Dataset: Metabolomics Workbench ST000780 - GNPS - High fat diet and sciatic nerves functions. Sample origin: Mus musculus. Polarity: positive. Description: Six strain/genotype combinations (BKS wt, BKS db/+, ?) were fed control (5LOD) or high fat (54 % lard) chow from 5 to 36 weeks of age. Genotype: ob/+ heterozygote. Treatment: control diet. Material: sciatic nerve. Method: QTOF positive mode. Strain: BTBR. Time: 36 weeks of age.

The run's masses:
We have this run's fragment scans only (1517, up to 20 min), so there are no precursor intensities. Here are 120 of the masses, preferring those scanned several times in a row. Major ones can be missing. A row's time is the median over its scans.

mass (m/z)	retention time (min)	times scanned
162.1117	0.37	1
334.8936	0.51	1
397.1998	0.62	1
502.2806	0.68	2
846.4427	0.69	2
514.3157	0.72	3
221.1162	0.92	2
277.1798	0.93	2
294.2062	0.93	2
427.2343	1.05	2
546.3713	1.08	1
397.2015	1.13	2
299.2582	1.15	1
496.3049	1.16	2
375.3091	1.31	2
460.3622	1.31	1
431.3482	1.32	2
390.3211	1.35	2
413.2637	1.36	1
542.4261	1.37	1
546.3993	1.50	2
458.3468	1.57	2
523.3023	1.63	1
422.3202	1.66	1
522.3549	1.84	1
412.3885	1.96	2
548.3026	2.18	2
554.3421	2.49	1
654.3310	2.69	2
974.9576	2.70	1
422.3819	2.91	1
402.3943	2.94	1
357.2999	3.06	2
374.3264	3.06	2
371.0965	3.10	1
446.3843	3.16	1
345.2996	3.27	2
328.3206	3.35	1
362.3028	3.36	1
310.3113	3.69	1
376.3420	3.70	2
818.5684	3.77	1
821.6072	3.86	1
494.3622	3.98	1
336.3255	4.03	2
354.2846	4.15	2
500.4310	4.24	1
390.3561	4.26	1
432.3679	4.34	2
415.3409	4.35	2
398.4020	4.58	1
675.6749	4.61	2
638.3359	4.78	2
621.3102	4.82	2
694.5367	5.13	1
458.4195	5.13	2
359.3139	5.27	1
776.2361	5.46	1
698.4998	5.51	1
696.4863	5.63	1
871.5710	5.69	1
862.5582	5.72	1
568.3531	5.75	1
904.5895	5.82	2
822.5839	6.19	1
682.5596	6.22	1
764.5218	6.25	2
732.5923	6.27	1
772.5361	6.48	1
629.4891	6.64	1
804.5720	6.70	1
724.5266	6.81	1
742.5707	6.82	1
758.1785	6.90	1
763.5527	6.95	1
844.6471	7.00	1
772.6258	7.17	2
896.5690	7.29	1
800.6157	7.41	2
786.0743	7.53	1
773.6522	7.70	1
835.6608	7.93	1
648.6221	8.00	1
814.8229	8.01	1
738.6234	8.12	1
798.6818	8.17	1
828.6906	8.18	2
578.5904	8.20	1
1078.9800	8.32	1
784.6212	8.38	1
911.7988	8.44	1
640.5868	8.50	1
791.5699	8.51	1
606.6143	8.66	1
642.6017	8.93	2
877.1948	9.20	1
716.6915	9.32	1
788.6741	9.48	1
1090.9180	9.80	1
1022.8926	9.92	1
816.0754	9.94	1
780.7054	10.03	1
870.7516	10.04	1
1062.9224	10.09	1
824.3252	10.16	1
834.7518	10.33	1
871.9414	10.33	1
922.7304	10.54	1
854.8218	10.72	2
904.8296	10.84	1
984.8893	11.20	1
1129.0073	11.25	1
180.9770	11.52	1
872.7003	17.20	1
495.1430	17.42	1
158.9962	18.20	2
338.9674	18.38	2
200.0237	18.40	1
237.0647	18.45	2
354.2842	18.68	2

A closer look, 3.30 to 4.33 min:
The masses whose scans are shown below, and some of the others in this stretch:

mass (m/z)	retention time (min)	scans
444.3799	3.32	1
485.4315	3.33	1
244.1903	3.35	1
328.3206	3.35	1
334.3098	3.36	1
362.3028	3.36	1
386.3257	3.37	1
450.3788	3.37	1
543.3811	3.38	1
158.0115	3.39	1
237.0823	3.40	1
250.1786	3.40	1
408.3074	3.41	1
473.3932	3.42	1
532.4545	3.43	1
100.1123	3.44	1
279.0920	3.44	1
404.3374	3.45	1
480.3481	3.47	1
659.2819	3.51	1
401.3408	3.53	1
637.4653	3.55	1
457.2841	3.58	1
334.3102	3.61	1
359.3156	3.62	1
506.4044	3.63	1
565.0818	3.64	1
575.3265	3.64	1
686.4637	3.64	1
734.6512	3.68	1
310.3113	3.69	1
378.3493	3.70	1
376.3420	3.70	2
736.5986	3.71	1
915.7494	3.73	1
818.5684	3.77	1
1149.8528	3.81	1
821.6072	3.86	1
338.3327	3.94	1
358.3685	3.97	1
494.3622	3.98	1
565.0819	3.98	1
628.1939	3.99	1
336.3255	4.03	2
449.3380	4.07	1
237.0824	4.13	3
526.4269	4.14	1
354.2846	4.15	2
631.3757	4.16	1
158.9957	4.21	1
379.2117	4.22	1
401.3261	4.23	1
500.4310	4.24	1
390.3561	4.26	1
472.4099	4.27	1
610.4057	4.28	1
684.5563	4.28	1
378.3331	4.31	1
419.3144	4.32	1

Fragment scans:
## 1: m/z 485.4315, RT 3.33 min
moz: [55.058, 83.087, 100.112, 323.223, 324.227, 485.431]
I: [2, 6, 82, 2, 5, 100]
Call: Ion formula probably C28H57N2O4+.
Peaks:
  83.087: C6H11+
  100.112: C6H14N+
  485.431: C28H57N2O4+ (precursor)

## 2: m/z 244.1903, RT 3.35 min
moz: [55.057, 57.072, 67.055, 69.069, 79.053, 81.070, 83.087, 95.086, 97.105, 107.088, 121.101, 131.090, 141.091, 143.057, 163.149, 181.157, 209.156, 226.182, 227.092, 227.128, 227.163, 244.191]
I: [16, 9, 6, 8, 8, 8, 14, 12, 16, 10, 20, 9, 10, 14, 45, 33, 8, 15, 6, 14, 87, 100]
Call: Composition C13H26NO3+; not identified further.
Peaks:
  67.055: C5H7+ (C8H19NO3 lost)
  69.069: C5H9+ (C8H17NO3 lost)
  79.053: C6H7+
  81.070: C6H9+ (C7H17NO3 lost)
  83.087: C6H11+ (C7H15NO3 lost)
  95.086: C7H11+ (C6H15NO3 lost)
  121.101: C9H13+
  141.091: C8H13O2+ (C5H13NO lost)
  163.149: C12H19+
  226.182: C13H24NO2+ (H2O lost)
  227.163: C13H23O3+ (NH3 lost)
  244.191: C13H26NO3+ (precursor)
Ranked candidates for C13H25NO3 [M+H]+:
  13-amino-13-oxotridecanoic acid, NC(=O)CCCCCCCCCCCC(=O)O (in silico) 0.11
  not listed 0.89

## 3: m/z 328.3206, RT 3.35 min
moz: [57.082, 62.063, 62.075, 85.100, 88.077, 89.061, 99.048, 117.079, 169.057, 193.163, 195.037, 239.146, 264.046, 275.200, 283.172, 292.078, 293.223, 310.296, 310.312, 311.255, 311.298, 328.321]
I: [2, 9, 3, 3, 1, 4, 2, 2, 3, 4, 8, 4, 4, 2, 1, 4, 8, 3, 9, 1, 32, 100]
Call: Composition C20H42NO2+; not identified further.

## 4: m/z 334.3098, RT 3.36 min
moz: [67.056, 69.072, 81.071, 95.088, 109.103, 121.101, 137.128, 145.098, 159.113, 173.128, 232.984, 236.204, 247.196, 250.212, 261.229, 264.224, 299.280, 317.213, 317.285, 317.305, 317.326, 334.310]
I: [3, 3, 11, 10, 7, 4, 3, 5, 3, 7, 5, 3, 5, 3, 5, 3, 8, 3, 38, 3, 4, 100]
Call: Ion formula probably C22H40NO+.
Peaks:
  81.071: C6H9+
  109.103: C8H13+
  121.101: C9H13+
  317.285: C22H37O+ (NH3 lost)
  334.310: C22H40NO+ (precursor)

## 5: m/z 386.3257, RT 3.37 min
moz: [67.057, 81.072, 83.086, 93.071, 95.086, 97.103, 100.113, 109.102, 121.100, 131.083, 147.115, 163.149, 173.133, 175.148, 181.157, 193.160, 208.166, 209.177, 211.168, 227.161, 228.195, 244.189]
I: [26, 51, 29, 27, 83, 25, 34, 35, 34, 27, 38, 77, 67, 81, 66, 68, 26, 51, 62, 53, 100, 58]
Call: Ranked ion formulas (unconfirmed): C22H44NO4+ 0.58. If right, neutral C22H43NO4, [M+H]+. If C22H44NO4+: assigned product ions: 228.195 C13H26NO2+, 211.168 C13H23O2+, 193.160 C13H21O+, 175.148 C13H19+, 173.133 C13H17+, 163.149 C12H19+, 109.102 C8H13+, 100.113 C6H14N+, 95.086 C7H11+, 93.071 C7H9+, 83.086 C6H11+.

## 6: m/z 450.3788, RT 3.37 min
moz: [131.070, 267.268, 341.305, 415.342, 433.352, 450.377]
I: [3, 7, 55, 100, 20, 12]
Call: [M+NH4]+ of C24H48O6; a weak lead is 3-(2,3-Dihydroxypropoxy)-2-hydroxypropyl stearate, CCCCCCCCCCCCCCCCCC(=O)OCC(O)COCC(O)CO or something close to it.
Peaks:
  341.305: C21H41O3+
  415.342: C24H47O5+ (H2O + NH3 lost)
  433.352: C24H49O6+ (NH3 lost)
  450.377: C24H52NO6+ (precursor)

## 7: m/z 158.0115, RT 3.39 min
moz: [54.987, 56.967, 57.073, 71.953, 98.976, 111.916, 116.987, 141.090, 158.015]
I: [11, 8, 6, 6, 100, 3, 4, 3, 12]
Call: Reads as inorganic or metal-containing ion.

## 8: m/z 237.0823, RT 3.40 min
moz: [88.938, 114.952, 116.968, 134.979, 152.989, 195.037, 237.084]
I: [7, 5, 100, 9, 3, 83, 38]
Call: Reads as inorganic or metal-containing ion.

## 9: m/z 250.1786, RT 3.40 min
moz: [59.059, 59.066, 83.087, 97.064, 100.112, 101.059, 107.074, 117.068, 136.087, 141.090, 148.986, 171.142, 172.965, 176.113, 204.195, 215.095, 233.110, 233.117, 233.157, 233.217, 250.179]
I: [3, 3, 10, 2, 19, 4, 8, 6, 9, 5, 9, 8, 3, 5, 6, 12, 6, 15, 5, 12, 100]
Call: Ion formula probably C13H25NNaO2+. This ion alone may not settle the call.

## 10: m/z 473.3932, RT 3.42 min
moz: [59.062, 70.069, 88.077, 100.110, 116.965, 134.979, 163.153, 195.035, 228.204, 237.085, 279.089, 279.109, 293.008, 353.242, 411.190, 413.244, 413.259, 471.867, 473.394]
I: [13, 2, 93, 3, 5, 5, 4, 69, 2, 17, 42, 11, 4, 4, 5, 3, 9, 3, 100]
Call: Low-mass fragments fit 88.077 C4H10NO+, 59.062 C2H7N2+.

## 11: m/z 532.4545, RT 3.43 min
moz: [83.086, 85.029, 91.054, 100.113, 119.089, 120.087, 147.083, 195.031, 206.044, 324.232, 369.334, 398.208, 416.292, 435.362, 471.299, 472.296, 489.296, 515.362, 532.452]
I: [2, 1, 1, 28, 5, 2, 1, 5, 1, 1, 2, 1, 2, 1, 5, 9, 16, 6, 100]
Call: Low-mass fragments fit 100.113 C6H14N+, 83.086 C6H11+.

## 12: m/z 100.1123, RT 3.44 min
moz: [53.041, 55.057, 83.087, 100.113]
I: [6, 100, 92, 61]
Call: Composition C6H14N+; not identified further.

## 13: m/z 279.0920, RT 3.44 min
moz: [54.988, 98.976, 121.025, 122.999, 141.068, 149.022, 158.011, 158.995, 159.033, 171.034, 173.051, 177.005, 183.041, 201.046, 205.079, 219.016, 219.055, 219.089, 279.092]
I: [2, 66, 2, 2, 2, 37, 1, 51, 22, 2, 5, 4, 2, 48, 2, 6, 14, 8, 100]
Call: Composition C18H16OP+; not identified further. Some main peaks are unassigned, so the spectrum may be mixed.

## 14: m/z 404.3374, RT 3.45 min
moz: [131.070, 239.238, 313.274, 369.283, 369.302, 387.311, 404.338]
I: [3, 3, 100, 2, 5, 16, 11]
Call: Ion formula probably C22H46NO5+.
Peaks:
  313.274: C19H37O3+ (C3H9NO2 lost)
  369.302: C22H41O4+ (H2O + NH3 lost)
  387.311: C22H43O5+ (NH3 lost)
  404.338: C22H46NO5+ (precursor)

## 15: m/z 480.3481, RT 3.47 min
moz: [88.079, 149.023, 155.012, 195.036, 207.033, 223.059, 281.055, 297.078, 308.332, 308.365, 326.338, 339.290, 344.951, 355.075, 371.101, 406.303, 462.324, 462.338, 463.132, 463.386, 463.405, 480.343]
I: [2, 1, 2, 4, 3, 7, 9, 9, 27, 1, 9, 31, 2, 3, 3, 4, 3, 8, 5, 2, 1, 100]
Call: Tentatively the lipid LPC O-16:1 (C24H50NO6P, [M+H]+). A better scan would help confirm this.
Peaks:
  149.023: C8H5O3+
  308.332: C21H42N+ (C3H9O6P lost)
  339.290: C21H39O3+
  462.338: C24H49NO5P+ (H2O lost)
  480.343: C24H51NO6P+ (precursor)

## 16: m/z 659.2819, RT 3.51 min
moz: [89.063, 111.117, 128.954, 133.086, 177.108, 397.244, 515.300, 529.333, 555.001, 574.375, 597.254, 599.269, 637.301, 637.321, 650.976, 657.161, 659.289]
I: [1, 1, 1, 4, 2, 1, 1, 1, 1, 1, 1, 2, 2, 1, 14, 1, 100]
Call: Ion formula probably C33H50NaO8P2+. This ion alone may not settle the call.

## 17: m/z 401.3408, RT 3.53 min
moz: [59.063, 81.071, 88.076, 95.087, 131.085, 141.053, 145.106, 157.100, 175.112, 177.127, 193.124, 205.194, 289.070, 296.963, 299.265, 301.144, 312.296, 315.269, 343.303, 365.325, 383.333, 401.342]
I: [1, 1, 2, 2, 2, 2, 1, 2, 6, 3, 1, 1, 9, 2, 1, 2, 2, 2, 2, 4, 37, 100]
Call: Ion C27H45O2+, likely [M+H]+ of C27H44O2; structure open.
Peaks:
  95.087: C7H11+
  131.085: C10H11+
  175.112: C12H15O+
  177.127: C12H17O+
  315.269: C22H35O+ (C5H10O lost)
  383.333: C27H43O+ (H2O lost)
  401.342: C27H45O2+ (precursor)
Ranked candidates for C27H44O2 [M+H]+:
  alfacalcidol, C=C1C(=CC=C2CCCC3(C)C2CCC3C(C)CCCC(C)C)CC(O)CC1O 0.27
  cholesta-5,7-dien-3beta,25-diol, CC(CCCC(C)(C)O)C1CCC2C3=CC=C4CC(O)CCC4(C)C3CCC21C 0.06
  7-Dehydrocholesterol 5,6-oxide, CC(C)CCCC(C)C1CCC2C3=CC4OC45CC(O)CCC5(C)C3CCC21C 0.04
  not listed 0.63

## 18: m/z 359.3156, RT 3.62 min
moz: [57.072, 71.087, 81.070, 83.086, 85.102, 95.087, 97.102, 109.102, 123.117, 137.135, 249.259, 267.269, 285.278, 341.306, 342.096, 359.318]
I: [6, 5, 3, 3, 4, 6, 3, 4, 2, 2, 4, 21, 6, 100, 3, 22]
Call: Level 3: C21H42O4 | [M+H]+ | MG 18:0 or isomer. The spectrum gives chain length, not branching or attachment site.
Peaks:
  71.087: C5H11+
  81.070: C6H9+
  83.086: C6H11+
  85.102: C6H13+
  95.087: C7H11+
  97.102: C7H13+
  109.102: C8H13+
  123.117: C9H15+
  249.259: C18H33+
  267.269: C18H35O+ (C3H8O3 lost)
  285.278: C18H37O2+ (C3H6O2 lost)
  341.306: C21H41O3+ (H2O lost)
  359.318: C21H43O4+ (precursor)

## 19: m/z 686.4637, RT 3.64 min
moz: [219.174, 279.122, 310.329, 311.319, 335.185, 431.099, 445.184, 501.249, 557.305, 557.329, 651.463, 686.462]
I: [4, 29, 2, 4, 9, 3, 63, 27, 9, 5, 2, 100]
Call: Ion C40H64NO8+, likely [M+NH4]+ of C40H60O8; structure open.
Peaks:
  219.174: C15H23O+
  279.122: C15H19O5+
  335.185: C19H27O5+
  445.184: C24H29O8+
  501.249: C28H37O8+ (C12H27N lost)
  686.462: C40H64NO8+ (precursor)
Ranked candidates for C40H60O8 [M+NH4]+:
  CC(C)(C)c1cc(CCC(=O)OCC2(COC(=O)CCc3cc(C(C)(C)C)c(O)c(C(C)(C)C)c3)COCOC2)cc(C(C)(C)C)c1O (in silico) 0.17
  not listed 0.83

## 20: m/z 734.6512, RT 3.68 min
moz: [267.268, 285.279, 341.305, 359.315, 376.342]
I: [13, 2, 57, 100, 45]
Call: Comes out with scan 18, and the two masses fit one molecule, C21H42O4, as [M+H]+ there and [2M+NH4]+ here. Tentatively the lipid MG 18:0 (C21H42O4, [2M+NH4]+). This ion alone may not settle the call.
Peaks:
  267.268: C18H35O+
  341.305: C21H41O3+
  359.315: C21H43O4+
  376.342: C21H46NO4+

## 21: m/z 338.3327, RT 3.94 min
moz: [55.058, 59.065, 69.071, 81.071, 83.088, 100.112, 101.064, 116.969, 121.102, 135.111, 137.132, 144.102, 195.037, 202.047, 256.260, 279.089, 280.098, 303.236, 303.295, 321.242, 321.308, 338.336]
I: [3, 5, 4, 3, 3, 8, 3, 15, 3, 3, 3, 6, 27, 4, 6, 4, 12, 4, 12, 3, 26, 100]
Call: Neutral losses: NH3 to 321.308. Low-mass fragments fit 121.102 C9H13+, 100.112 C6H14N+, 81.071 C6H9+, 69.071 C5H9+.

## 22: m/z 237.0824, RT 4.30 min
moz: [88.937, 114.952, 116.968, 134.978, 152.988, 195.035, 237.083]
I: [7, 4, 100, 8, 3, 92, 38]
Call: Reads as inorganic or metal-containing ion.

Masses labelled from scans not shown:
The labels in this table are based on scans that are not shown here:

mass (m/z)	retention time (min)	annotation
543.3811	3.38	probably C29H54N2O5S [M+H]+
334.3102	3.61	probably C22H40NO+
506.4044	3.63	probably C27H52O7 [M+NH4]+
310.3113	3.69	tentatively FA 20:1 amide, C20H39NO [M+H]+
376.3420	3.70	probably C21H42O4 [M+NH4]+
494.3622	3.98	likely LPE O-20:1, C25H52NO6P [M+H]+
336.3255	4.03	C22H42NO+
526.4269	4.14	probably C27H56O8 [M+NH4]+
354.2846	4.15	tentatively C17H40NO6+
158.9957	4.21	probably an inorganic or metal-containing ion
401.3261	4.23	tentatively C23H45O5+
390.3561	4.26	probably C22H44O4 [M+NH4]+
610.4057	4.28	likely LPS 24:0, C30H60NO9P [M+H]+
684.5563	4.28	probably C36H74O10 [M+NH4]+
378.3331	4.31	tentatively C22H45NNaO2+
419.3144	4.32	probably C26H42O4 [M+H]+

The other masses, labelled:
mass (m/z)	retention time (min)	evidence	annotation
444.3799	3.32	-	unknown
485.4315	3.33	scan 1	tentatively C28H57N2O4+
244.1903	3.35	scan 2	C13H26NO3+
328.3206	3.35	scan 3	probably C20H42NO2+
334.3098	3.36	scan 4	tentatively C22H40NO+
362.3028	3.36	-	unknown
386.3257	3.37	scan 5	unknown
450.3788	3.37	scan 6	tentatively 3-(2,3-Dihydroxypropoxy)-2-hydroxypropyl stearate or an isomer, C24H48O6 [M+NH4]+, usually a lab contaminant
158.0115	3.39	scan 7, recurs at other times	probably an inorganic or metal-containing ion (perhaps background, or a peak's tail)
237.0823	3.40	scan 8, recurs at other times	probably an inorganic or metal-containing ion (perhaps background, or a peak's tail)
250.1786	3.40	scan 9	tentatively C13H25NNaO2+
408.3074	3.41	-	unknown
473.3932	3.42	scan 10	unknown
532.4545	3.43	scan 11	unknown
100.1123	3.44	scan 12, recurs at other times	probably C6H14N+ (perhaps background, or a peak's tail)
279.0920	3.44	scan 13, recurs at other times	probably C18H16OP+ (the spectrum may be mixed) (perhaps background, or a peak's tail)
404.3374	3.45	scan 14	tentatively C22H46NO5+
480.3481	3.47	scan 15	tentatively LPC O-16:1, C24H50NO6P [M+H]+
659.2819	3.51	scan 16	tentatively C33H50NaO8P2+
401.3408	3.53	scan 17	probably C27H44O2 [M+H]+
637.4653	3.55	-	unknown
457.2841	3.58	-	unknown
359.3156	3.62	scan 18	tentatively MG 18:0 or an isomer, C21H42O4 [M+H]+
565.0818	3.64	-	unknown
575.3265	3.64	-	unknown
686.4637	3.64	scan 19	probably C40H60O8 [M+NH4]+
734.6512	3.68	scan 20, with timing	probably [2M+NH4]+ of the molecule that gives 359.3156 (tentatively MG 18:0 or an isomer)
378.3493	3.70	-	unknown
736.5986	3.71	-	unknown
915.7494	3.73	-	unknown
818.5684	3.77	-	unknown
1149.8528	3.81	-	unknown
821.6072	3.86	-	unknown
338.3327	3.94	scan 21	unknown
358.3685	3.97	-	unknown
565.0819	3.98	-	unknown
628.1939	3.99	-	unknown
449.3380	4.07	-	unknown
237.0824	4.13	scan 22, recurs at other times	probably an inorganic or metal-containing ion (perhaps background, or a peak's tail)
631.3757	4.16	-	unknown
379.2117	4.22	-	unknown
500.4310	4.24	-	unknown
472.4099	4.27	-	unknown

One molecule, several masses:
- At 3.62 min, 2 masses probably come from one molecule, tentatively MG 18:0 or an isomer (C21H42O4): 359.3156 [M+H]+ and 734.6512 [2M+NH4]+.